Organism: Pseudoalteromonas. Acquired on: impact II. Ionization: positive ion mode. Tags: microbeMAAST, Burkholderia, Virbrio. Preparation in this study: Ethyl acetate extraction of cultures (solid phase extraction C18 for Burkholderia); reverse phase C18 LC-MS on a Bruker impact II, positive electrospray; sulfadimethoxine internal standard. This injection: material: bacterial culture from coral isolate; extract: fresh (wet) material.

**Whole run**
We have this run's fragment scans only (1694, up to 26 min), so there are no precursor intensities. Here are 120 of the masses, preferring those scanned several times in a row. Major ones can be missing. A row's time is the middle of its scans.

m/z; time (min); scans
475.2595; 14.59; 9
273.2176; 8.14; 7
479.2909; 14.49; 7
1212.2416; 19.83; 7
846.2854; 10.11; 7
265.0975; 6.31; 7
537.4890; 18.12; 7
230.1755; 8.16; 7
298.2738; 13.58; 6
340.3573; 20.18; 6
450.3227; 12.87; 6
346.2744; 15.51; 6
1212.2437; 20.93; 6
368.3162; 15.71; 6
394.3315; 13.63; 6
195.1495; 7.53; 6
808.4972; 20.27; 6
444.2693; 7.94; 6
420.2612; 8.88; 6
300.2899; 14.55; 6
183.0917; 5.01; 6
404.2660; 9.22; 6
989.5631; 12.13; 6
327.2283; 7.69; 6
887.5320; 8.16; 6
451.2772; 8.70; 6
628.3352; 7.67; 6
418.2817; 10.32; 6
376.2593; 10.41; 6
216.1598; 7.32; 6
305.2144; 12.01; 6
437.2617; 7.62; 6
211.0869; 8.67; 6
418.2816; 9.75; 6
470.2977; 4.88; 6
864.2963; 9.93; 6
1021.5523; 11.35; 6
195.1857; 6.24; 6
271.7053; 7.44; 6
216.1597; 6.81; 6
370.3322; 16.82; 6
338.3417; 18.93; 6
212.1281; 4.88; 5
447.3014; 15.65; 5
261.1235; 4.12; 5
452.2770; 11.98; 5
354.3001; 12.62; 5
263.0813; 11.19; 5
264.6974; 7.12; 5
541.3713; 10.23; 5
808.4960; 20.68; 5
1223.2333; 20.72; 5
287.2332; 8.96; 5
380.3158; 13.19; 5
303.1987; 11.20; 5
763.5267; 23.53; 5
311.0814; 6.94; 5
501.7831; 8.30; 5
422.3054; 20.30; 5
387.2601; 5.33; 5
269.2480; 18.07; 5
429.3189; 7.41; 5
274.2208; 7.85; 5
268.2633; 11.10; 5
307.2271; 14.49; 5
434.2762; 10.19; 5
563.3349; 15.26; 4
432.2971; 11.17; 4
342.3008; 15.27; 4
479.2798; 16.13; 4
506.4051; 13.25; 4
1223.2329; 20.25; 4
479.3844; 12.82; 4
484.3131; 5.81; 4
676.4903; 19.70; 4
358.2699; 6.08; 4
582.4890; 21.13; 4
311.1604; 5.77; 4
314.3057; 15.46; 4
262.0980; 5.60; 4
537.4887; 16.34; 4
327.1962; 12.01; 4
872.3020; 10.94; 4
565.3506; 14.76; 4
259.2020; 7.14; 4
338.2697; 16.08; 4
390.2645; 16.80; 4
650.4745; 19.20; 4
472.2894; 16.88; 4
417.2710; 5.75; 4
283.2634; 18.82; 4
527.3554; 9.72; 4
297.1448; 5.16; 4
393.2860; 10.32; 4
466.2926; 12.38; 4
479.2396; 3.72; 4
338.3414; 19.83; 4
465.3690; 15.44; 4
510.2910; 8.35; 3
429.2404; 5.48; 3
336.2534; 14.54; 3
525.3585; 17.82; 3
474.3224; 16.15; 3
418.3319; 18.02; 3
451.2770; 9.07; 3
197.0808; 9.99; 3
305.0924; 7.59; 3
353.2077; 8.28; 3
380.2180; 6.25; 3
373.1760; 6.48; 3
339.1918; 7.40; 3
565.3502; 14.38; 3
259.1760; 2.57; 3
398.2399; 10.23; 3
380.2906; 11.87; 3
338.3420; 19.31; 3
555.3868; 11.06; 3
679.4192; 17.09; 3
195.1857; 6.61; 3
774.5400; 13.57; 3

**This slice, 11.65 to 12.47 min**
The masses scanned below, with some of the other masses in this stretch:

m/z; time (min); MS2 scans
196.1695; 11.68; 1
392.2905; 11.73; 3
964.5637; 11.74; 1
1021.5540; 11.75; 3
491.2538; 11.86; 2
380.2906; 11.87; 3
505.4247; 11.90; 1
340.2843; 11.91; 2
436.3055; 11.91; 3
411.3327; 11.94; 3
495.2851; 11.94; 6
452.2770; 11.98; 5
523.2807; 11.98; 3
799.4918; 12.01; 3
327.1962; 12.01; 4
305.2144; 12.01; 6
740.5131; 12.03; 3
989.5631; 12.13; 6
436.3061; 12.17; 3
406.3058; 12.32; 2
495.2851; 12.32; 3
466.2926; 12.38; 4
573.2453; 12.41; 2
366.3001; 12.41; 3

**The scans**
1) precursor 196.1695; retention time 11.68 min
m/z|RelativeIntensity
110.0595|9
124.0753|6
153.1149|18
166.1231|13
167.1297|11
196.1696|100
Likely formula C12H21NO ([M+H]+, ion C12H22NO+).
Structure candidates for C12H21NO [M+H]+, most likely first:
2-tert-butyl-4-(2-methylbutan-2-yl)-1,3-oxazole, CCC(C)(C)c1coc(C(C)(C)C)n1 0.06
CCC(=CC1=C(C)OCCN1)C(C)C 0.04
4-tert-butyl-2-(2-methylbutan-2-yl)-1,3-oxazole, CCC(C)(C)c1nc(C(C)(C)C)co1 0.04
other 0.86

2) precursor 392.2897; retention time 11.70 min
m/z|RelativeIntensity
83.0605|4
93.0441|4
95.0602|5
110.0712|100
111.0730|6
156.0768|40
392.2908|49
Likely formula C22H37N3O3 ([M+H]+, ion C22H38N3O3+).

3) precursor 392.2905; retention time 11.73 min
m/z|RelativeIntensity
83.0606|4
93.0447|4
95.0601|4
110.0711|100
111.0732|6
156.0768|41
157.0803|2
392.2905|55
Likely formula C22H37N3O3 ([M+H]+, ion C22H38N3O3+). Class: Carboxylic acids and derivatives.

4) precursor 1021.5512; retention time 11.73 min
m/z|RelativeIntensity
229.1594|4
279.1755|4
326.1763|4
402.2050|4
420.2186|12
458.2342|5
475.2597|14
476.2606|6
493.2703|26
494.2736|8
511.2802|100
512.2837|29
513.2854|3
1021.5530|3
Fragment formulas: 511.2802 C29H39N2O6+, 229.1594 C16H21O+. Composition C58H77N4O12+; not identified further.

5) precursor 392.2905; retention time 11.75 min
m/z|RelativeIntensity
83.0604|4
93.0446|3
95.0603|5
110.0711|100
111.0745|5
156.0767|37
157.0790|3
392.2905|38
Assigned product ions: 156.0767 C6H10N3O2+, 110.0711 C5H8N3+. Likely formula C22H37N3O3 ([M+H]+, ion C22H38N3O3+). Class: Carboxylic acids and derivatives.

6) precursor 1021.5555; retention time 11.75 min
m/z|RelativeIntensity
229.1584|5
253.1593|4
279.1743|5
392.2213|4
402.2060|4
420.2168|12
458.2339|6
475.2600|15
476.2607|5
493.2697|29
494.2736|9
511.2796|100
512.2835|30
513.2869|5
Fragments: 511.2796 C29H39N2O6+, 392.2213 C25H30NO3+, 279.1743 C20H23O+, 229.1584 C16H21O+. Composition C58H77N4O12+; not identified further.

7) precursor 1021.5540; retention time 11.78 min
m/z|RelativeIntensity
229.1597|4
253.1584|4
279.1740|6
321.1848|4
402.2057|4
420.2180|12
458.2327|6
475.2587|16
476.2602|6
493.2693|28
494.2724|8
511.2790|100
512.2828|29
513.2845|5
Assigned ions: 511.2790 C29H39N2O6+, 402.2057 C26H28NO3+, 279.1740 C20H23O+, 229.1597 C16H21O+. Composition C58H77N4O12+; not identified further.

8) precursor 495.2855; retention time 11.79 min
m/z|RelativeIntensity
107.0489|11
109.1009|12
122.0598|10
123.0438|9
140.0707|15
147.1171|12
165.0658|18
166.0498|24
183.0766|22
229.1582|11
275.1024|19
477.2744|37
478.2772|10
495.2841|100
Peaks explained: 477.2744 C29H37N2O4+, 275.1024 C14H15N2O4+, 183.0766 C8H11N2O3+, 166.0498 C8H8NO3+. Likely formula C29H38N2O5 ([M+H]+, ion C29H39N2O5+).
Structure candidates for C29H38N2O5 [M+H]+, most likely first:
Ikarugamycin epoxide, CCC1C(C)CC2C3CC4C=CC(O)=C5C(=O)NC(CCCNC(=O)C=CCC4C3C3OC3C12)C5=O 0.13
Xanthobaccin C, CCC1CC2CC3C4CC=CC(=O)NCCCC5NC(=O)C(=C5O)C(=O)C=CC4CC(=O)C3C2C1C 0.13
other 0.74

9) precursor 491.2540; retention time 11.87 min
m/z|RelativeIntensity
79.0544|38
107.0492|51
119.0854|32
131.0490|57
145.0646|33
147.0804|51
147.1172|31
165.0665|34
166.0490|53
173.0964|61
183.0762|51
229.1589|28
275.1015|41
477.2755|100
Low-mass fragments fit 147.1172 C11H15+, 119.0854 C9H11+, 107.0492 C7H7O+, 79.0544 C6H7+. No formula scored well. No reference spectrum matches.

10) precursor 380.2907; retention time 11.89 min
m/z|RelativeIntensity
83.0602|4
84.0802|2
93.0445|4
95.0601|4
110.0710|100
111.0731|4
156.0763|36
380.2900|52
Likely formula C21H37N3O3 ([M+H]+, ion C21H38N3O3+). Class: Carboxylic acids and derivatives.

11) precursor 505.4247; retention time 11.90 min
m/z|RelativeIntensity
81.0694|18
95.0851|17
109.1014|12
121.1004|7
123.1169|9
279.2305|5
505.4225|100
Assigned product ions: 109.1014 C8H13+, 95.0851 C7H11+, 81.0694 C6H9+. Composition C32H57O4+; not identified further.

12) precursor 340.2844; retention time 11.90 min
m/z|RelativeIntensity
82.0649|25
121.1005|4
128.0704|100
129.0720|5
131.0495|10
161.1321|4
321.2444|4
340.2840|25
Level 4: C20H37NO3 | [M+H]+.

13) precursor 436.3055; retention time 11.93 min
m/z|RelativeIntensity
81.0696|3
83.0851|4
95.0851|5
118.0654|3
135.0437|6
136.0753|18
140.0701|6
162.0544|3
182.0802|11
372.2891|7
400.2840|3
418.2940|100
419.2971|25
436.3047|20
Composition C25H42NO5+; not identified further. Class: Carboxylic acids and derivatives.

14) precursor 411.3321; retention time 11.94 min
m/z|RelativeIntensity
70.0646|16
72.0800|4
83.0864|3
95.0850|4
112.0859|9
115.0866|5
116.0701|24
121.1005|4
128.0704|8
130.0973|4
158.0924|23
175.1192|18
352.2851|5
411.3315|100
Tentatively the lipid FA 16:1 amide of arginine (C22H42N4O3, [M+H]+). A better scan would help confirm this.

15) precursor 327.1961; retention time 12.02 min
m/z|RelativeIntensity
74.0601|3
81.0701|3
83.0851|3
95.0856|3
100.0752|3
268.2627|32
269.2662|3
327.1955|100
Low-mass fragments fit 95.0856 C7H11+, 83.0851 C6H11+, 81.0701 C6H9+, 74.0601 C3H8NO+. No formula scored well. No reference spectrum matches.

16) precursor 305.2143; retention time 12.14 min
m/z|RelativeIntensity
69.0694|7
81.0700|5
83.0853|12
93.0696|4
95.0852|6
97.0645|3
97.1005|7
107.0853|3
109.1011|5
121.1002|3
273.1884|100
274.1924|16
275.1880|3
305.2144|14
Mass differences fit CH4O to 273.1884. Low-mass fragments fit 97.1005 C7H13+, 95.0852 C7H11+, 83.0853 C6H11+, 69.0694 C5H9+. Ranked ion formulas (unconfirmed): C16H33O3S+, score 0.36. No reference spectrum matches.

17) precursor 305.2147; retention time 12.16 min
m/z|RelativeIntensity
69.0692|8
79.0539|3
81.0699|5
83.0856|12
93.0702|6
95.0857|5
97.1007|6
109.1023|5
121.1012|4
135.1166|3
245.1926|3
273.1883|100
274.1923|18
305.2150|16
Mass differences fit CH4O to 273.1883. Low-mass fragments fit 97.1007 C7H13+, 95.0857 C7H11+, 93.0702 C7H9+, 83.0856 C6H11+, 69.0692 C5H9+. Ranked ion formulas (unconfirmed): C16H33O3S+, score 0.86. Top candidate: [M+H]+ of C16H32O3S. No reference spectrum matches.

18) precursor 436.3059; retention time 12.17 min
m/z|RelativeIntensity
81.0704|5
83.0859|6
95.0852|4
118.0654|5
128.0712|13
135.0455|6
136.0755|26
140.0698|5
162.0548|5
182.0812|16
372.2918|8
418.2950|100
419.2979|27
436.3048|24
Likely formula C25H41NO5 ([M+H]+, ion C25H42NO5+). Class: Carboxylic acids and derivatives.

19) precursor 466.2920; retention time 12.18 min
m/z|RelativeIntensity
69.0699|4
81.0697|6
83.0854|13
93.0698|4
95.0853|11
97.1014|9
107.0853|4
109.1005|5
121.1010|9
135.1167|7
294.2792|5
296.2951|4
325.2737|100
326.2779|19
Peaks explained: 325.2737 C20H37O3+, 97.1014 C7H13+, 95.0853 C7H11+, 83.0854 C6H11+. lysophosphatidylethanolamine; LPE 17:1; C22H44NO7P; [M+H]+.

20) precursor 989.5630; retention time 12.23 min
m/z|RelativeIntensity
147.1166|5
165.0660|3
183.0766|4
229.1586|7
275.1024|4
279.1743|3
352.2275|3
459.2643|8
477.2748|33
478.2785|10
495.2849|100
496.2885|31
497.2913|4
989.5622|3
Best ion formula, uncertain: C58H77N4O10+.

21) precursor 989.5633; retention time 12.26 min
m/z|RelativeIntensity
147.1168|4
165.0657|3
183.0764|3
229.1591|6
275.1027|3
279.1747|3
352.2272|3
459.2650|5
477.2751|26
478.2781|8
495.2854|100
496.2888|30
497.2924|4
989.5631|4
Fragment formulas: 495.2854 C29H39N2O5+, 477.2751 C29H37N2O4+. Best ion formula, uncertain: C58H77N4O10+.

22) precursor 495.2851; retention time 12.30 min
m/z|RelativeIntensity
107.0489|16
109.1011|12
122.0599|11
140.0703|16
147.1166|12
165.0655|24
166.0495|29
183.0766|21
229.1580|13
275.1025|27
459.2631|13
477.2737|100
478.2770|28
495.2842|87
Composition C29H39N2O5+; not identified further.

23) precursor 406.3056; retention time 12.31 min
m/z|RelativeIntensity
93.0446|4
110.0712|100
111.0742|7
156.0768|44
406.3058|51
Likely formula C23H39N3O3 ([M+H]+, ion C23H40N3O3+).

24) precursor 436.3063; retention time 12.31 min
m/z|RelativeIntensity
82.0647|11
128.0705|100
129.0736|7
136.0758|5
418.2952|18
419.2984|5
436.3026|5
Mass differences fit H2O to 418.2952. Composition C25H42NO5+; not identified further. A better scan would help confirm this.

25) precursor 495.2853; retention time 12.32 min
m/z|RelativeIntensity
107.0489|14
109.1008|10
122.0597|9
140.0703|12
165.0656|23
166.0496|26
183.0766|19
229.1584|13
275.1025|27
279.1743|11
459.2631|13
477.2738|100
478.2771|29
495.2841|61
Peaks explained: 477.2738 C29H37N2O4+, 275.1025 C14H15N2O4+, 166.0496 C8H8NO3+, 165.0656 C8H9N2O2+. Composition C29H39N2O5+; not identified further.

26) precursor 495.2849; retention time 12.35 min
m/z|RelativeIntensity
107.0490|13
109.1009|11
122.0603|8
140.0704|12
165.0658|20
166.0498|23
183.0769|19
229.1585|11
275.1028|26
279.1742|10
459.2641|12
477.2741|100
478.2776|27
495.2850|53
Fragments: 477.2741 C29H37N2O4+, 275.1028 C14H15N2O4+, 166.0498 C8H8NO3+, 165.0658 C8H9N2O2+. Likely formula C29H38N2O5 ([M+H]+, ion C29H39N2O5+).
Structure candidates for C29H38N2O5 [M+H]+, most likely first:
Ikarugamycin epoxide, CCC1C(C)CC2C3CC4C=CC(O)=C5C(=O)NC(CCCNC(=O)C=CCC4C3C3OC3C12)C5=O 0.13
Xanthobaccin C, CCC1CC2CC3C4CC=CC(=O)NCCCC5NC(=O)C(=C5O)C(=O)C=CC4CC(=O)C3C2C1C 0.13
other 0.74

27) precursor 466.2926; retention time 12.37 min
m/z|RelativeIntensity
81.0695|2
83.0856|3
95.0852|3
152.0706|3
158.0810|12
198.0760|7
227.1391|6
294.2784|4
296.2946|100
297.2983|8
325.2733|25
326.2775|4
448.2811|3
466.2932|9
Mass differences fit C2H8NO4P to 325.2733. Fragments: 325.2733 C20H37O3+, 296.2946 C19H38NO+. Tentatively the lipid LPE 17:1 (C22H44NO7P, [M+H]+).

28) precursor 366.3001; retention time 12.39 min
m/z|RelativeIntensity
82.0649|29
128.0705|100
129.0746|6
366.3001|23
Likely formula C22H39NO3 ([M+H]+, ion C22H40NO3+).

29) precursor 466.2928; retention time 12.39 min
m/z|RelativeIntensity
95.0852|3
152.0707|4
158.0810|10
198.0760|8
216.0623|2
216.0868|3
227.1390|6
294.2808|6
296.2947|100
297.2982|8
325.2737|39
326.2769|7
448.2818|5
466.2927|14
Fragment formulas: 448.2818 C22H43NO6P+, 325.2737 C20H37O3+, 296.2947 C19H38NO+, 198.0760 C9H12NO4+, 158.0810 C7H12NO3+. [M+H]+ of LPE 17:1, C22H44NO7P (rule-based lipid annotation). The chain is known only by its carbons and double bonds.

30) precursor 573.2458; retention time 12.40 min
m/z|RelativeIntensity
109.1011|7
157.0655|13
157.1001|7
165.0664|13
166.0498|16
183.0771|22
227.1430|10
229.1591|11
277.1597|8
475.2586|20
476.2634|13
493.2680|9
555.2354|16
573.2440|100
Mass differences fit H2O to 555.2354. Low-mass fragments fit 109.1011 C8H13+. Ranked ion formulas (unconfirmed): C30H41N2O5S2+, score 0.47. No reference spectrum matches.

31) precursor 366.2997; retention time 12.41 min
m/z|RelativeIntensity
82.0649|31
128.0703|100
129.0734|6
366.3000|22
Assigned ions: 128.0703 C6H10NO2+, 82.0649 C5H8N+. Likely formula C22H39NO3 ([M+H]+, ion C22H40NO3+).

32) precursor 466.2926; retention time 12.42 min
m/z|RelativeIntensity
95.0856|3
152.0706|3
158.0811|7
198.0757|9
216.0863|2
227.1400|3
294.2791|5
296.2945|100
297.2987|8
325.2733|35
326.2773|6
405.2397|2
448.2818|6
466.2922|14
Assigned ions: 325.2733 C20H37O3+, 296.2945 C19H38NO+, 198.0757 C9H12NO4+, 158.0811 C7H12NO3+. LPE 17:1, C22H44NO7P, [M+H]+; lysophosphatidylethanolamine by its class-specific fragments. The chain is known only by its carbons and double bonds.

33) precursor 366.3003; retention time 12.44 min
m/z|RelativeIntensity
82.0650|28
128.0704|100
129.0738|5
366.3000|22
Likely formula C22H39NO3 ([M+H]+, ion C22H40NO3+). Class: Carboxylic acids and derivatives.

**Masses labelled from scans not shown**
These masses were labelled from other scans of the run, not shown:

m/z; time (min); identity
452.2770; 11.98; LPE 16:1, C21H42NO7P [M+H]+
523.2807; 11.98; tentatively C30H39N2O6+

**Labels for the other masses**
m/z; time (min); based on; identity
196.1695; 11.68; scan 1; probably C12H21NO [M+H]+
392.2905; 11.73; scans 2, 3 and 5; probably C22H37N3O3 [M+H]+
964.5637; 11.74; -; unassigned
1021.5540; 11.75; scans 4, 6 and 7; C58H77N4O12+
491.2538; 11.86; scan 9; unassigned
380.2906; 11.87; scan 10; probably C21H37N3O3 [M+H]+
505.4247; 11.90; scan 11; C32H57O4+
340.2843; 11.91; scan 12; probably C20H37NO3 [M+H]+
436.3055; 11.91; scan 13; C25H42NO5+
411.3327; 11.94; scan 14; tentatively FA 16:1 amide of arginine, C22H42N4O3 [M+H]+
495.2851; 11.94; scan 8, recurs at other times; probably C29H38N2O5 [M+H]+ (perhaps background, or a peak's tail)
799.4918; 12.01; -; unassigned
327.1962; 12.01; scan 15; unassigned
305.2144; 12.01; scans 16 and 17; unassigned
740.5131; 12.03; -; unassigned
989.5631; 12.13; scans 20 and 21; tentatively C58H77N4O10+
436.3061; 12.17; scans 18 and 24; probably C25H41NO5 [M+H]+
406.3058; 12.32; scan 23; probably C23H39N3O3 [M+H]+
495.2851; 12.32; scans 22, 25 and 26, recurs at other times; probably C29H38N2O5 [M+H]+ (perhaps background, or a peak's tail)
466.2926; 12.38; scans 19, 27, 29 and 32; LPE 17:1, C22H44NO7P [M+H]+
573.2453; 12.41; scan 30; unassigned
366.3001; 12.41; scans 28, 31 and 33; probably C22H39NO3 [M+H]+